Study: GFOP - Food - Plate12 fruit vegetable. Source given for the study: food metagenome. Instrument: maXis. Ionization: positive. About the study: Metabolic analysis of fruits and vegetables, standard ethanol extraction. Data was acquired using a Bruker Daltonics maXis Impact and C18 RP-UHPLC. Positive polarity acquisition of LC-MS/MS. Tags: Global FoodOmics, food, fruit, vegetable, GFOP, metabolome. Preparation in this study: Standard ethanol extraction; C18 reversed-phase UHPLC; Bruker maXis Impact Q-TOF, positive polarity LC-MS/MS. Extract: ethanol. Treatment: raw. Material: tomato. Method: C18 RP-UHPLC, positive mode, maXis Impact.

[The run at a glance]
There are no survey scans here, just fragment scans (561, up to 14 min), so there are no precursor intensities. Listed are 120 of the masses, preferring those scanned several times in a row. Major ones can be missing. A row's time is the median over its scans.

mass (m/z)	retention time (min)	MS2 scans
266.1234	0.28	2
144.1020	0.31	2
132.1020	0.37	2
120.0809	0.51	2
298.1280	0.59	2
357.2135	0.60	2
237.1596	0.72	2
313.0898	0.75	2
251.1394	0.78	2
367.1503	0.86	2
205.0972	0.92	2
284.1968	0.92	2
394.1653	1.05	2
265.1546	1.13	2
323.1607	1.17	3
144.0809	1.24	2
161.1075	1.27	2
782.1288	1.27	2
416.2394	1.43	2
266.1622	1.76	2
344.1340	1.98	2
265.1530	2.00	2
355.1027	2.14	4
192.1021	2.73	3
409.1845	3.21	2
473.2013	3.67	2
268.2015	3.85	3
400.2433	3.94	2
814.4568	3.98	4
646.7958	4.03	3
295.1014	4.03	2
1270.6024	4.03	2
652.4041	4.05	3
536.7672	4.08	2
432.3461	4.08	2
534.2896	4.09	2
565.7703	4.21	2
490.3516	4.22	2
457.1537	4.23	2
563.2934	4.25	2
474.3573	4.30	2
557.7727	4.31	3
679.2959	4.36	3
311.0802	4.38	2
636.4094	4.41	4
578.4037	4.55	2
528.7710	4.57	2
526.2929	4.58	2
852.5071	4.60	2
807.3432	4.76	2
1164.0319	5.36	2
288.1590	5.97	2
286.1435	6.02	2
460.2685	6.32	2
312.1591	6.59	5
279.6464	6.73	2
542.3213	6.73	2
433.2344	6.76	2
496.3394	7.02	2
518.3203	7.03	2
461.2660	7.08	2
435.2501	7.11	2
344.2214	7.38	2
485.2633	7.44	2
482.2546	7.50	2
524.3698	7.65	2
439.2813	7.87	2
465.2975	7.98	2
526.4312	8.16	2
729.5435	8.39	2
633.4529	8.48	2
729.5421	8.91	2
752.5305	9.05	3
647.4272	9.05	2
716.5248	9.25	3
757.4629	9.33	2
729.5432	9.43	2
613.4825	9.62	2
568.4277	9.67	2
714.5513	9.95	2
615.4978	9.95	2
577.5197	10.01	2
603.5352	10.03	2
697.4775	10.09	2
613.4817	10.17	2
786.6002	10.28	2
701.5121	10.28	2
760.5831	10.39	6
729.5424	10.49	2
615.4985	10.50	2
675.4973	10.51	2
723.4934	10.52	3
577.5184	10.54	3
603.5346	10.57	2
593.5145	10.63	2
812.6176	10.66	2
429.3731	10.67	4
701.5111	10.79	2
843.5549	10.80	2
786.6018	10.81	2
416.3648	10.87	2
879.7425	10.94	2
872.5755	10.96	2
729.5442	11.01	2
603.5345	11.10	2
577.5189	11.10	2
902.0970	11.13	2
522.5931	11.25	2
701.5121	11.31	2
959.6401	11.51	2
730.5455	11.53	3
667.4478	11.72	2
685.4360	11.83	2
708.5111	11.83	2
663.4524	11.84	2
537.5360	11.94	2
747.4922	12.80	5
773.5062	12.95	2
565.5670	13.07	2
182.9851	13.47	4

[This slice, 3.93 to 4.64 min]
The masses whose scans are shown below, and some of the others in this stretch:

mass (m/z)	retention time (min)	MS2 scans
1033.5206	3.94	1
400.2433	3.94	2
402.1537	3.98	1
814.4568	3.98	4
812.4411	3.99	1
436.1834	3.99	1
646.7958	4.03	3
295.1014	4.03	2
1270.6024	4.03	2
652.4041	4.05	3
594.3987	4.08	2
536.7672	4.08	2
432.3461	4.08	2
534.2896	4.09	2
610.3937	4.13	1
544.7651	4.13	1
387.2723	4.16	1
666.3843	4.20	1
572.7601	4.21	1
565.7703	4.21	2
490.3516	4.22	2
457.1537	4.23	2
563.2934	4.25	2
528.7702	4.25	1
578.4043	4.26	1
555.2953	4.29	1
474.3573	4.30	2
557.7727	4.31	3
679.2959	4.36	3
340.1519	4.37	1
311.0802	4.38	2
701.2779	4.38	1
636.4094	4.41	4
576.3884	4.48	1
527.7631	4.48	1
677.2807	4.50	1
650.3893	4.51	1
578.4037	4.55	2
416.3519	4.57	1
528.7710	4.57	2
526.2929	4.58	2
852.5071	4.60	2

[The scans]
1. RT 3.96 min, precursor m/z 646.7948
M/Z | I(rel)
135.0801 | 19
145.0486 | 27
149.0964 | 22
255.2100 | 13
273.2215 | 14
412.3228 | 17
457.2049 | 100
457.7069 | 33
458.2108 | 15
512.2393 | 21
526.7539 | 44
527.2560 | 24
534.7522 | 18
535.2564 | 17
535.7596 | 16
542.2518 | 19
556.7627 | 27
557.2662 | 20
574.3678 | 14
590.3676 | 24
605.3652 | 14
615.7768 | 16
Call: Fragments with one fitting formula: 149.0964 C10H13O+.

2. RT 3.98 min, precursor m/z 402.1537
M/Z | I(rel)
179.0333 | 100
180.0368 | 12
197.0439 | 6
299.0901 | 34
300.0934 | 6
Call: Ion formula probably C21H24NO7+.
Fragment ions:
299.0901 C17H15O5+
197.0439 C9H9O5+
179.0333 C9H7O4+

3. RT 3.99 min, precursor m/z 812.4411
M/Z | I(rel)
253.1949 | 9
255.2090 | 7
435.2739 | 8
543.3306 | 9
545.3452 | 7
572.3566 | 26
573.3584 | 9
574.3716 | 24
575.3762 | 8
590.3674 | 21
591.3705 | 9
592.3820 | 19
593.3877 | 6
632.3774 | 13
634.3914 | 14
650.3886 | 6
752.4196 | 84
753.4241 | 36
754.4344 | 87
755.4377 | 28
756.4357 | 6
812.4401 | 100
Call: Precursor loses C2H4O2 to 752.4196, C6H12O6 to 632.3774.

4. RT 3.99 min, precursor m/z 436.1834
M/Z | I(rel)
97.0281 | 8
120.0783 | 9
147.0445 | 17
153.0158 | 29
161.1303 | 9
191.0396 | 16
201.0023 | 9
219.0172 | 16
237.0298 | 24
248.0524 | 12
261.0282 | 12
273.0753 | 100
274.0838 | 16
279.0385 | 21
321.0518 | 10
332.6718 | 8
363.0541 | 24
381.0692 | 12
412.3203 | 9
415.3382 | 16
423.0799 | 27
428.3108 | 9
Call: Unassigned.

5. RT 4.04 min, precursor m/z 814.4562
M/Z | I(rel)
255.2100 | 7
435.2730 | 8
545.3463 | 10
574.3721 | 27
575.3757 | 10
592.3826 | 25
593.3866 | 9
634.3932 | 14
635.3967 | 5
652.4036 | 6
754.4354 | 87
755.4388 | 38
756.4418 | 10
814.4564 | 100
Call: Precursor loses C2H4O2 to 754.4354, C6H12O6 to 634.3932.

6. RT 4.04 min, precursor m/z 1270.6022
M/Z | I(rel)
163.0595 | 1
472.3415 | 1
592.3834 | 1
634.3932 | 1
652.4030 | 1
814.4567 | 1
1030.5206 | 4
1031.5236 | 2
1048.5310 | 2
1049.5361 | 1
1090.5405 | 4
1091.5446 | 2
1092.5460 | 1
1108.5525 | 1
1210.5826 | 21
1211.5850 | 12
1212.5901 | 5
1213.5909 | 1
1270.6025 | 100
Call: Likely formula C58H95NO29 ([M+H]+, ion C58H96NO29+). Likely class: Steroids and steroid derivatives.
Fragment ions:
1270.6025 C58H96NO29+ precursor
1210.5826 C56H92NO27+
1108.5525 C52H86NO24+
1090.5405 C52H84NO23+
1048.5310 C50H82NO22+
1031.5236 C47H83O24+
1030.5206 C50H80NO21+
814.4567 C41H68NO15+
472.3415 C29H46NO4+
163.0595 C6H11O5+
Candidates for C58H95NO29 [M+H]+, with the chance of each:
Esculeoside A, CC(=O)OC1CC(COC2OC(CO)C(O)C(O)C2O)CNC12OC1CC3C4CCC5CC(OC6OC(CO)C(OC7OC(CO)C(O)C(OC8OCC(O)C(O)C8O)C7OC7OC(CO)C(O)C(O)C7O)C(O)C6O)CCC5(C)C4CCC3(C)C1C2C: 0.47
CC(=O)OC1C(OC2OC(CO)C(O)C(O)C2O)C(C)CNC12OC1CC3C4CCC5CC(OC6OC(CO)C(OC7OC(CO)C(O)C(OC8OCC(O)C(O)C8O)C7OC7OC(CO)C(O)C(O)C7O)C(O)C6O)CCC5(C)C4CCC3(C)C1C2C: 0.09
CC(=O)OC1CC(COC2OC(CO)C(O)C(O)C2O)CNC12OC1CC3C4CCC5CC(OC6OC(CO)C(OC7OC(CO)C(OC8OCC(O)C(O)C8O)C(O)C7OC7OC(CO)C(O)C(O)C7O)C(O)C6O)CCC5(C)C4CCC3(C)C1C2C: 0.09
CC(=O)OC1CC(COC2OC(CO)C(O)C(O)C2O)CNC12OC1CC3C4CCC5CC(OC6OC(CO)C(OC7OC(CO)C(O)C(O)C7OC7OC(CO)C(O)C(OC8OCC(O)C(O)C8O)C7O)C(O)C6O)CCC5(C)C4CCC3(C)C1C2C: 0.06
not listed: 0.29

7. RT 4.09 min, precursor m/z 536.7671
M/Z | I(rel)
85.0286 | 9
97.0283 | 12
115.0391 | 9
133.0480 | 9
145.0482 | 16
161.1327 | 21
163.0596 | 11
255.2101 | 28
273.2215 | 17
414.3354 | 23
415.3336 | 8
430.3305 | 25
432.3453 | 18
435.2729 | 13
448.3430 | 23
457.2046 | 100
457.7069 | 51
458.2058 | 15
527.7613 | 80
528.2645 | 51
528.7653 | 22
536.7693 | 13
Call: Fragments with one fitting formula: 161.1327 C12H17+, 115.0391 C5H7O3+, 85.0286 C4H5O2+.

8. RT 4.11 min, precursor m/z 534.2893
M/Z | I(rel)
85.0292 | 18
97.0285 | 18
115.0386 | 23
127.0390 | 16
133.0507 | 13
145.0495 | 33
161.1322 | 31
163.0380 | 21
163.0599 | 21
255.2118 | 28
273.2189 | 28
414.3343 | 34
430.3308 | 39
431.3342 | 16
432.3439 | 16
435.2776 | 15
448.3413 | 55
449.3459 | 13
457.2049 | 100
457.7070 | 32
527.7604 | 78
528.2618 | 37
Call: Fragments with one fitting formula: 161.1322 C12H17+, 127.0390 C6H7O3+, 115.0386 C5H7O3+, 97.0285 C5H5O2+, 85.0292 C4H5O2+.

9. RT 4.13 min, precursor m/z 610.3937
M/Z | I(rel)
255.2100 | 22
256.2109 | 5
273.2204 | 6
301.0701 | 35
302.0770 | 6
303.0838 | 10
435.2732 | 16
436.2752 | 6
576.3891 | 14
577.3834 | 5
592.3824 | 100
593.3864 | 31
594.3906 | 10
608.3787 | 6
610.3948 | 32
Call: Precursor loses H2O to 592.3824. Ranked ion formulas (unconfirmed): C31H57NNaO9+, score 0.25.

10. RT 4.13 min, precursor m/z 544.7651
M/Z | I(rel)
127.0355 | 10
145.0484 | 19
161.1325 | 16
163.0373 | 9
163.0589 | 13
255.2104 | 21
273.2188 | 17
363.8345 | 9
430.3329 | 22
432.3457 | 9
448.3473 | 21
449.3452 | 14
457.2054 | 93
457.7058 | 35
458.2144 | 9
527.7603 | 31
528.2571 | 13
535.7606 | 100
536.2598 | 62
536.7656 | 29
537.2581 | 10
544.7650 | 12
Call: Fragments with one fitting formula: 161.1325 C12H17+.

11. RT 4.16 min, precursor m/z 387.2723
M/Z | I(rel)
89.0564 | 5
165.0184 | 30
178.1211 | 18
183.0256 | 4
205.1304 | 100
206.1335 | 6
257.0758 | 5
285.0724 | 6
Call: Ion formula probably C20H36N4NaO2+.
Fragment ions:
205.1304 C10H18N2NaO+

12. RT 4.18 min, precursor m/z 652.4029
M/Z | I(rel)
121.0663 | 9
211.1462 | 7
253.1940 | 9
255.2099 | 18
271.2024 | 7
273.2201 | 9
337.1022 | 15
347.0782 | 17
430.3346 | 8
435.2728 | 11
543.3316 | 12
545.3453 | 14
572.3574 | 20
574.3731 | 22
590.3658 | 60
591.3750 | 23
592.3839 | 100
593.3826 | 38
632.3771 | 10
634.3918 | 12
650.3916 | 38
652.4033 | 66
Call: Likely formula C35H57NO10 ([M+H]+, ion C35H58NO10+). This scan alone may not settle the call.
Fragment ions:
652.4033 C35H58NO10+ precursor
634.3918 C35H56NO9+
592.3839 C33H54NO8+
591.3750 C33H53NO8+•
590.3658 C33H52NO8+
574.3731 C33H52NO7+
572.3574 C33H50NO7+
545.3453 C32H49O7+
543.3316 C32H47O7+
435.2728 C25H39O6+
273.2201 C19H29O+
255.2099 C19H27+
253.1940 C19H25+
Candidates for C35H57NO10 [M+H]+, with the chance of each:
CC(=O)OC1CC(CO)CNC12OC1CC3C4CCC5CC(OC6OC(CO)C(O)C(O)C6O)CCC5(C)C4CCC3(C)C1C2C (in silico): 0.11
not listed: 0.89

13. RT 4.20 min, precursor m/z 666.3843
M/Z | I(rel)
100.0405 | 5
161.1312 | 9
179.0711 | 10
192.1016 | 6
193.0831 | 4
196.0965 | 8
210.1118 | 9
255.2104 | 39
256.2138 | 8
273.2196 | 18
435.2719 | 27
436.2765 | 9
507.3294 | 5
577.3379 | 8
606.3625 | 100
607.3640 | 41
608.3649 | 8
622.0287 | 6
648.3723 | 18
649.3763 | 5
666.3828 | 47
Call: Ion formula probably C35H56NO11+.
Fragment ions:
666.3828 C35H56NO11+ precursor
648.3723 C35H54NO10+
606.3625 C33H52NO9+
577.3379 C32H49O9+
507.3294 C29H47O7+
435.2719 C25H39O6+
255.2104 C19H27+
210.1118 C11H16NO3+
196.0965 C10H14NO3+
192.1016 C11H14NO2+
179.0711 C10H11O3+
Candidates for C35H55NO11 [M+H]+, with the chance of each:
CC(=O)OC1CC(C(=O)O)CNC12OC1CC3C4CCC5CC(OC6OC(CO)C(O)C(O)C6O)CCC5(C)C4CCC3(C)C1C2C (in silico): 0.11
not listed: 0.89

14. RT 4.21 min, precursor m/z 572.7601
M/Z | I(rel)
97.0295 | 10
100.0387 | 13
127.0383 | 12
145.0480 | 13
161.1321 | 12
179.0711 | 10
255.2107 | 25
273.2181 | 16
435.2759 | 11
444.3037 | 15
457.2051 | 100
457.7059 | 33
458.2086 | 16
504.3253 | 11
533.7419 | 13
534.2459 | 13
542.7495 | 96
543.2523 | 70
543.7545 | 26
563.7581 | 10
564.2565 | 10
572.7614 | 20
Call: Precursor loses CH2O to 542.7495. Fragments with one fitting formula: 161.1321 C12H17+, 100.0387 C4H6NO2+.

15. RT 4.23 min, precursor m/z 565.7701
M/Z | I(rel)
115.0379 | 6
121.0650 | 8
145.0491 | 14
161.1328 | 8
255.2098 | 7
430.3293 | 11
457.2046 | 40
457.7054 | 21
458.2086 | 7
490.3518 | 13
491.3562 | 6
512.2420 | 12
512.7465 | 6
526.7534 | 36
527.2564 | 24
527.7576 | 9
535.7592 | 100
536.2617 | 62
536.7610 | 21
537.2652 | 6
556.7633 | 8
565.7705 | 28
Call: Precursor loses CH2O to 535.7592. Fragments with one fitting formula: 161.1328 C12H17+, 121.0650 C8H9O+.

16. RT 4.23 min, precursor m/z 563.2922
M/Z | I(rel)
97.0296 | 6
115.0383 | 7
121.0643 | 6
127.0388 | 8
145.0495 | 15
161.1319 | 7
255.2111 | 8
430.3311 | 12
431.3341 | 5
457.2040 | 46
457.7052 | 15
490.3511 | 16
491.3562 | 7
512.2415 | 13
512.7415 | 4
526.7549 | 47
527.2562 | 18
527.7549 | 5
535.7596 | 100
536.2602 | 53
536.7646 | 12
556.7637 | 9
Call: Fragments with one fitting formula: 161.1319 C12H17+, 115.0383 C5H7O3+.

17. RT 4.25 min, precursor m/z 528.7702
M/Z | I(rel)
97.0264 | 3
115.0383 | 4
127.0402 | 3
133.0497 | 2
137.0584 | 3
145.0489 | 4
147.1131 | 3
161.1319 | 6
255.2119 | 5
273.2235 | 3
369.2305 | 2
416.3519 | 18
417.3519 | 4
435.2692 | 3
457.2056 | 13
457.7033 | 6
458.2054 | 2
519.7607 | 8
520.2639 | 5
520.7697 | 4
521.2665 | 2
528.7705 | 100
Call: Fragments with one fitting formula: 161.1319 C12H17+, 115.0383 C5H7O3+.

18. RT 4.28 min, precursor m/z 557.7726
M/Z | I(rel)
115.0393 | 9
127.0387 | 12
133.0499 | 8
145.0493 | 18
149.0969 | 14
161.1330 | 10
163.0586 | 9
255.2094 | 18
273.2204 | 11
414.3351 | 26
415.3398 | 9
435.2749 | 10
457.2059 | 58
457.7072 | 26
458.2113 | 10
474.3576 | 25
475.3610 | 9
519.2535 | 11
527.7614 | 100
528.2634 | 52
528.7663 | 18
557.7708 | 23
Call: Precursor loses CH2O to 527.7614. Fragments with one fitting formula: 161.1330 C12H17+, 149.0969 C10H13O+, 115.0393 C5H7O3+.

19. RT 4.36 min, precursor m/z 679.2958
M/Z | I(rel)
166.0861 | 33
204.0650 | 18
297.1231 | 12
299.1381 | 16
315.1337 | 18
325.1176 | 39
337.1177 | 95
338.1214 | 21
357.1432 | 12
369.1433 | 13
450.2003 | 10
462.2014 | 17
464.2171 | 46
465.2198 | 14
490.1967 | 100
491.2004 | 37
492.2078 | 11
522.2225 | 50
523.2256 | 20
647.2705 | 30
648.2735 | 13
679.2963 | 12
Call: [M+H]+ of C35H42N4O10; best candidate, uncertain: Hv-NCC-1, COC(=O)C1C(=O)c2c([nH]c(Cc3[nH]c(C=O)c(C)c3CCO)c2C)C1c1[nH]c(CC2NC(=O)C(C(O)CO)=C2C)c(C)c1CCC(=O)O. Likely class: Tetrapyrroles and derivatives.
Fragment ions:
679.2963 C35H43N4O10+ precursor
647.2705 C34H39N4O9+
522.2225 C28H32N3O7+
492.2078 C24H32N2O9+•
490.1967 C27H28N3O6+
464.2171 C26H30N3O5+
462.2014 C26H28N3O5+
450.2003 C25H28N3O5+
369.1433 C20H21N2O5+
357.1432 C19H21N2O5+
337.1177 C19H17N2O4+
325.1176 C18H17N2O4+
315.1337 C17H19N2O4+
299.1381 C17H19N2O3+
297.1231 C17H17N2O3+
204.0650 C11H10NO3+
166.0861 C9H12NO2+
Candidates for C35H42N4O10 [M+H]+, with the chance of each:
Hv-NCC-1, COC(=O)C1C(=O)c2c([nH]c(Cc3[nH]c(C=O)c(C)c3CCO)c2C)C1c1[nH]c(CC2NC(=O)C(C(O)CO)=C2C)c(C)c1CCC(=O)O: 0.69
not listed: 0.31

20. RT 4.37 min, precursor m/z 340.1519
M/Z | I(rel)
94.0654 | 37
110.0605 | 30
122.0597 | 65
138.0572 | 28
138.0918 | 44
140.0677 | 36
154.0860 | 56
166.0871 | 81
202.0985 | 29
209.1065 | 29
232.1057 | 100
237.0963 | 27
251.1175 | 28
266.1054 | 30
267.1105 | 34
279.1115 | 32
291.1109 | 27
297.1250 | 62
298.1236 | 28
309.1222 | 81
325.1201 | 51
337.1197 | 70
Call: Fragments with one fitting formula: 166.0871 C9H12NO2+, 138.0918 C8H12NO+, 110.0605 C6H8NO+, 94.0654 C6H8N+.

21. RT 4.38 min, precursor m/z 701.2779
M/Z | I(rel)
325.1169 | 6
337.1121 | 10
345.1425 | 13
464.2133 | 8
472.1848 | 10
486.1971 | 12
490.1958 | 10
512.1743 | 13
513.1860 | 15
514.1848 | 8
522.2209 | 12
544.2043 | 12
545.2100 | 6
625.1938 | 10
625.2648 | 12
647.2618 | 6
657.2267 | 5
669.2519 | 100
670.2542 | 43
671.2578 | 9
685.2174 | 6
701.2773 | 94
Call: Comes out with scan 19, and the two masses fit one molecule, C35H42N4O10, as [M+H]+ there and [M+Na]+ here. [M+Na]+ of C35H42N4O10; best candidate, uncertain: Hv-NCC-1, COC(=O)C1C(=O)c2c([nH]c(Cc3[nH]c(C=O)c(C)c3CCO)c2C)C1c1[nH]c(CC2NC(=O)C(C(O)CO)=C2C)c(C)c1CCC(=O)O. Likely class: Tetrapyrroles and derivatives.
Fragment ions:
701.2773 C35H42N4NaO10+ precursor
669.2519 C34H38N4NaO9+
647.2618 C35H39N2O10+
544.2043 C28H31N3NaO7+
512.1743 C24H29N2NaO9+•
Candidates for C35H42N4O10 [M+Na]+, with the chance of each:
Hv-NCC-1, COC(=O)C1C(=O)c2c([nH]c(Cc3[nH]c(C=O)c(C)c3CCO)c2C)C1c1[nH]c(CC2NC(=O)C(C(O)CO)=C2C)c(C)c1CCC(=O)O: 0.70
not listed: 0.30

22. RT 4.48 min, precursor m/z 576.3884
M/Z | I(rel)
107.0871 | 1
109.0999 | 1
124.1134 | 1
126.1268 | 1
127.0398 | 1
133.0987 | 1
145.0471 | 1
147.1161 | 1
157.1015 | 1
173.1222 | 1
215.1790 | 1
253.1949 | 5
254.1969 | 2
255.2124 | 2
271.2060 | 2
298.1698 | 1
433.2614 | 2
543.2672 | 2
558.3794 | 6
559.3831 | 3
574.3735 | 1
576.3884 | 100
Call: Ion formula probably C33H54NO7+. This spectrum alone may not be enough to confirm it.

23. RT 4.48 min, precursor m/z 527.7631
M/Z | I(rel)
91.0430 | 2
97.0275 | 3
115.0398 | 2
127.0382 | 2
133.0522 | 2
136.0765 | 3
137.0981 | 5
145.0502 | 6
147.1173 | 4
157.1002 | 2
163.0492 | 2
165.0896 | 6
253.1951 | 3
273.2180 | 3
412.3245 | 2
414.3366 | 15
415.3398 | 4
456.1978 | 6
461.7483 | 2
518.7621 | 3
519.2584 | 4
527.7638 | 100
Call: Fragments with one fitting formula: 147.1173 C11H15+, 136.0765 C8H10NO+, 115.0398 C5H7O3+. Commonly read as 136.0765 (tyrosine immonium), though other structures fit.

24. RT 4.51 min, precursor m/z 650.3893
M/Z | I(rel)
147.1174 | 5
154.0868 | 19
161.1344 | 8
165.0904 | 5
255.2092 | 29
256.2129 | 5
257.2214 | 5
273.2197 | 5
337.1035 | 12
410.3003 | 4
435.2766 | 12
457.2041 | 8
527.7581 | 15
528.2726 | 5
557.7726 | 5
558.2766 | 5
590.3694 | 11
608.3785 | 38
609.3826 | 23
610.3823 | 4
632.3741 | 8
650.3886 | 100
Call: Precursor loses C2H2O to 608.3785, C2H4O2 to 590.3694. Fragments with one fitting formula: 154.0868 C8H12NO2+, 147.1174 C11H15+.

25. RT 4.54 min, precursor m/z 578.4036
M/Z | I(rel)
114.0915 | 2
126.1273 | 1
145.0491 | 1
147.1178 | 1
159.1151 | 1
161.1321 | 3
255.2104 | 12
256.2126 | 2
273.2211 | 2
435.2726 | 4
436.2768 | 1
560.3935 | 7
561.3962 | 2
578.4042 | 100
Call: Likely CC1CCC2(NC1)OC1CC3C4CCC5CC(OC6OC(CO)C(O)C(O)C6O)CCC5(C)C4CCC3(C)C1C2C or a close isomer (C33H55NO7, [M+H]+). Likely class: Steroids and steroid derivatives.
Fragment ions:
578.4042 C33H56NO7+ precursor
560.3935 C33H54NO6+
435.2726 C25H39O6+
273.2211 C19H29O+
255.2104 C19H27+
161.1321 C12H17+
147.1178 C11H15+
145.0491 C6H9O4+
126.1273 C8H16N+
114.0915 C6H12NO+

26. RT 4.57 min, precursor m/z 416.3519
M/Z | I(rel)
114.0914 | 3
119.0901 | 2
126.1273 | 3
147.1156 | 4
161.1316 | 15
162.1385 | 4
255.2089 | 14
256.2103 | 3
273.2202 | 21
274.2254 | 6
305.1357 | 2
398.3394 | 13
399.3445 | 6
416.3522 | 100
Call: Ion formula probably C27H46NO2+. This spectrum alone may not be enough to confirm it.
Fragment ions:
416.3522 C27H46NO2+ precursor
398.3394 C27H44NO+
273.2202 C19H29O+
161.1316 C12H17+
126.1273 C8H16N+
114.0914 C6H12NO+
Candidates for C27H45NO2 [M+H]+, with the chance of each:
Tomatidine, CC1CCC2(NC1)OC1CC3C4CCC5CC(O)CCC5(C)C4CCC3(C)C1C2C: 0.34
Teinemine, CC1CCC(C(C)C2C(O)CC3C4CC=C5CC(O)CCC5(C)C4CCC32C)NC1: 0.03
not listed: 0.63

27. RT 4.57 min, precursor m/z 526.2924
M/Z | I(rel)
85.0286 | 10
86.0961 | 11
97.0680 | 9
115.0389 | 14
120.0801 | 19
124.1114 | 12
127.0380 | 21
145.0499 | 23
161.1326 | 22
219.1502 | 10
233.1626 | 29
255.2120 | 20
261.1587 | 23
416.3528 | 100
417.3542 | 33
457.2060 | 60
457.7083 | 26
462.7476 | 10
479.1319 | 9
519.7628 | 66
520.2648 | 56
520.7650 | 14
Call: Fragments with one fitting formula: 161.1326 C12H17+, 124.1114 C8H14N+, 120.0801 C8H10N+, 115.0389 C5H7O3+, 86.0961 C5H12N+, 85.0286 C4H5O2+. Commonly read as 120.0801 (phenylalanine immonium), though other structures fit.

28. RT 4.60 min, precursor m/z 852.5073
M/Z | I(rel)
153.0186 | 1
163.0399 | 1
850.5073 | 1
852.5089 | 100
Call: Ion formula probably C45H74NO14+.

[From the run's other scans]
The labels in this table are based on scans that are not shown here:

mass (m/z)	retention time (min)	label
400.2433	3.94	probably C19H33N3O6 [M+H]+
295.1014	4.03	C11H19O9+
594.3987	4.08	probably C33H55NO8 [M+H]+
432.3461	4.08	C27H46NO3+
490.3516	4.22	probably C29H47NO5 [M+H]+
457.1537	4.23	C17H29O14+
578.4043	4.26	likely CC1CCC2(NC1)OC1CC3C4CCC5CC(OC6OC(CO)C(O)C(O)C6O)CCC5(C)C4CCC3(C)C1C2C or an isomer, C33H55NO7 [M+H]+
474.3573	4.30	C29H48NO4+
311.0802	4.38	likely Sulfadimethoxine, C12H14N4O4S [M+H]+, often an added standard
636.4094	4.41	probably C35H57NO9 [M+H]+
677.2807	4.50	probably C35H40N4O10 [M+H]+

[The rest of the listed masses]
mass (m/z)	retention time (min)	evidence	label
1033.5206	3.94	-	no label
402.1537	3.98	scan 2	tentatively C21H24NO7+
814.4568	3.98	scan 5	no label
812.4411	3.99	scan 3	no label
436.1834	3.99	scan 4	no label
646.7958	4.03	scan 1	no label
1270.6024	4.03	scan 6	probably C58H95NO29 [M+H]+
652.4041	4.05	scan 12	probably C35H57NO10 [M+H]+
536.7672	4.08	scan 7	no label
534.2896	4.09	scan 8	no label
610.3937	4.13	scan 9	no label
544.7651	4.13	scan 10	no label
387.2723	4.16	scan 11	tentatively C20H36N4NaO2+
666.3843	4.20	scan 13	tentatively C35H56NO11+
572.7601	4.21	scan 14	no label
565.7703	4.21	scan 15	no label
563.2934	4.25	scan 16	no label
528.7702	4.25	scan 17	no label
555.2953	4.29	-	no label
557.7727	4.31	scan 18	no label
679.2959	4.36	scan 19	tentatively Hv-NCC-1, C35H42N4O10 [M+H]+
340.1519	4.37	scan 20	no label
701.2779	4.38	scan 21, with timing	probably [M+Na]+ of the molecule that gives 679.2959 (tentatively Hv-NCC-1)
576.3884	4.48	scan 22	tentatively C33H54NO7+
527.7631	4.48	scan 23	no label
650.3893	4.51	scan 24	no label
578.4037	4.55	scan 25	likely CC1CCC2(NC1)OC1CC3C4CCC5CC(OC6OC(CO)C(O)C(O)C6O)CCC5(C)C4CCC3(C)C1C2C or an isomer, C33H55NO7 [M+H]+
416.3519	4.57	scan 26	tentatively C27H46NO2+
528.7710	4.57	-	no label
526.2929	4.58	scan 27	no label
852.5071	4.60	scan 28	tentatively C45H74NO14+

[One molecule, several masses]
- At 4.36 min, 2 masses probably come from one molecule, tentatively Hv-NCC-1 (C35H42N4O10): 679.2959 [M+H]+ and 701.2779 [M+Na]+.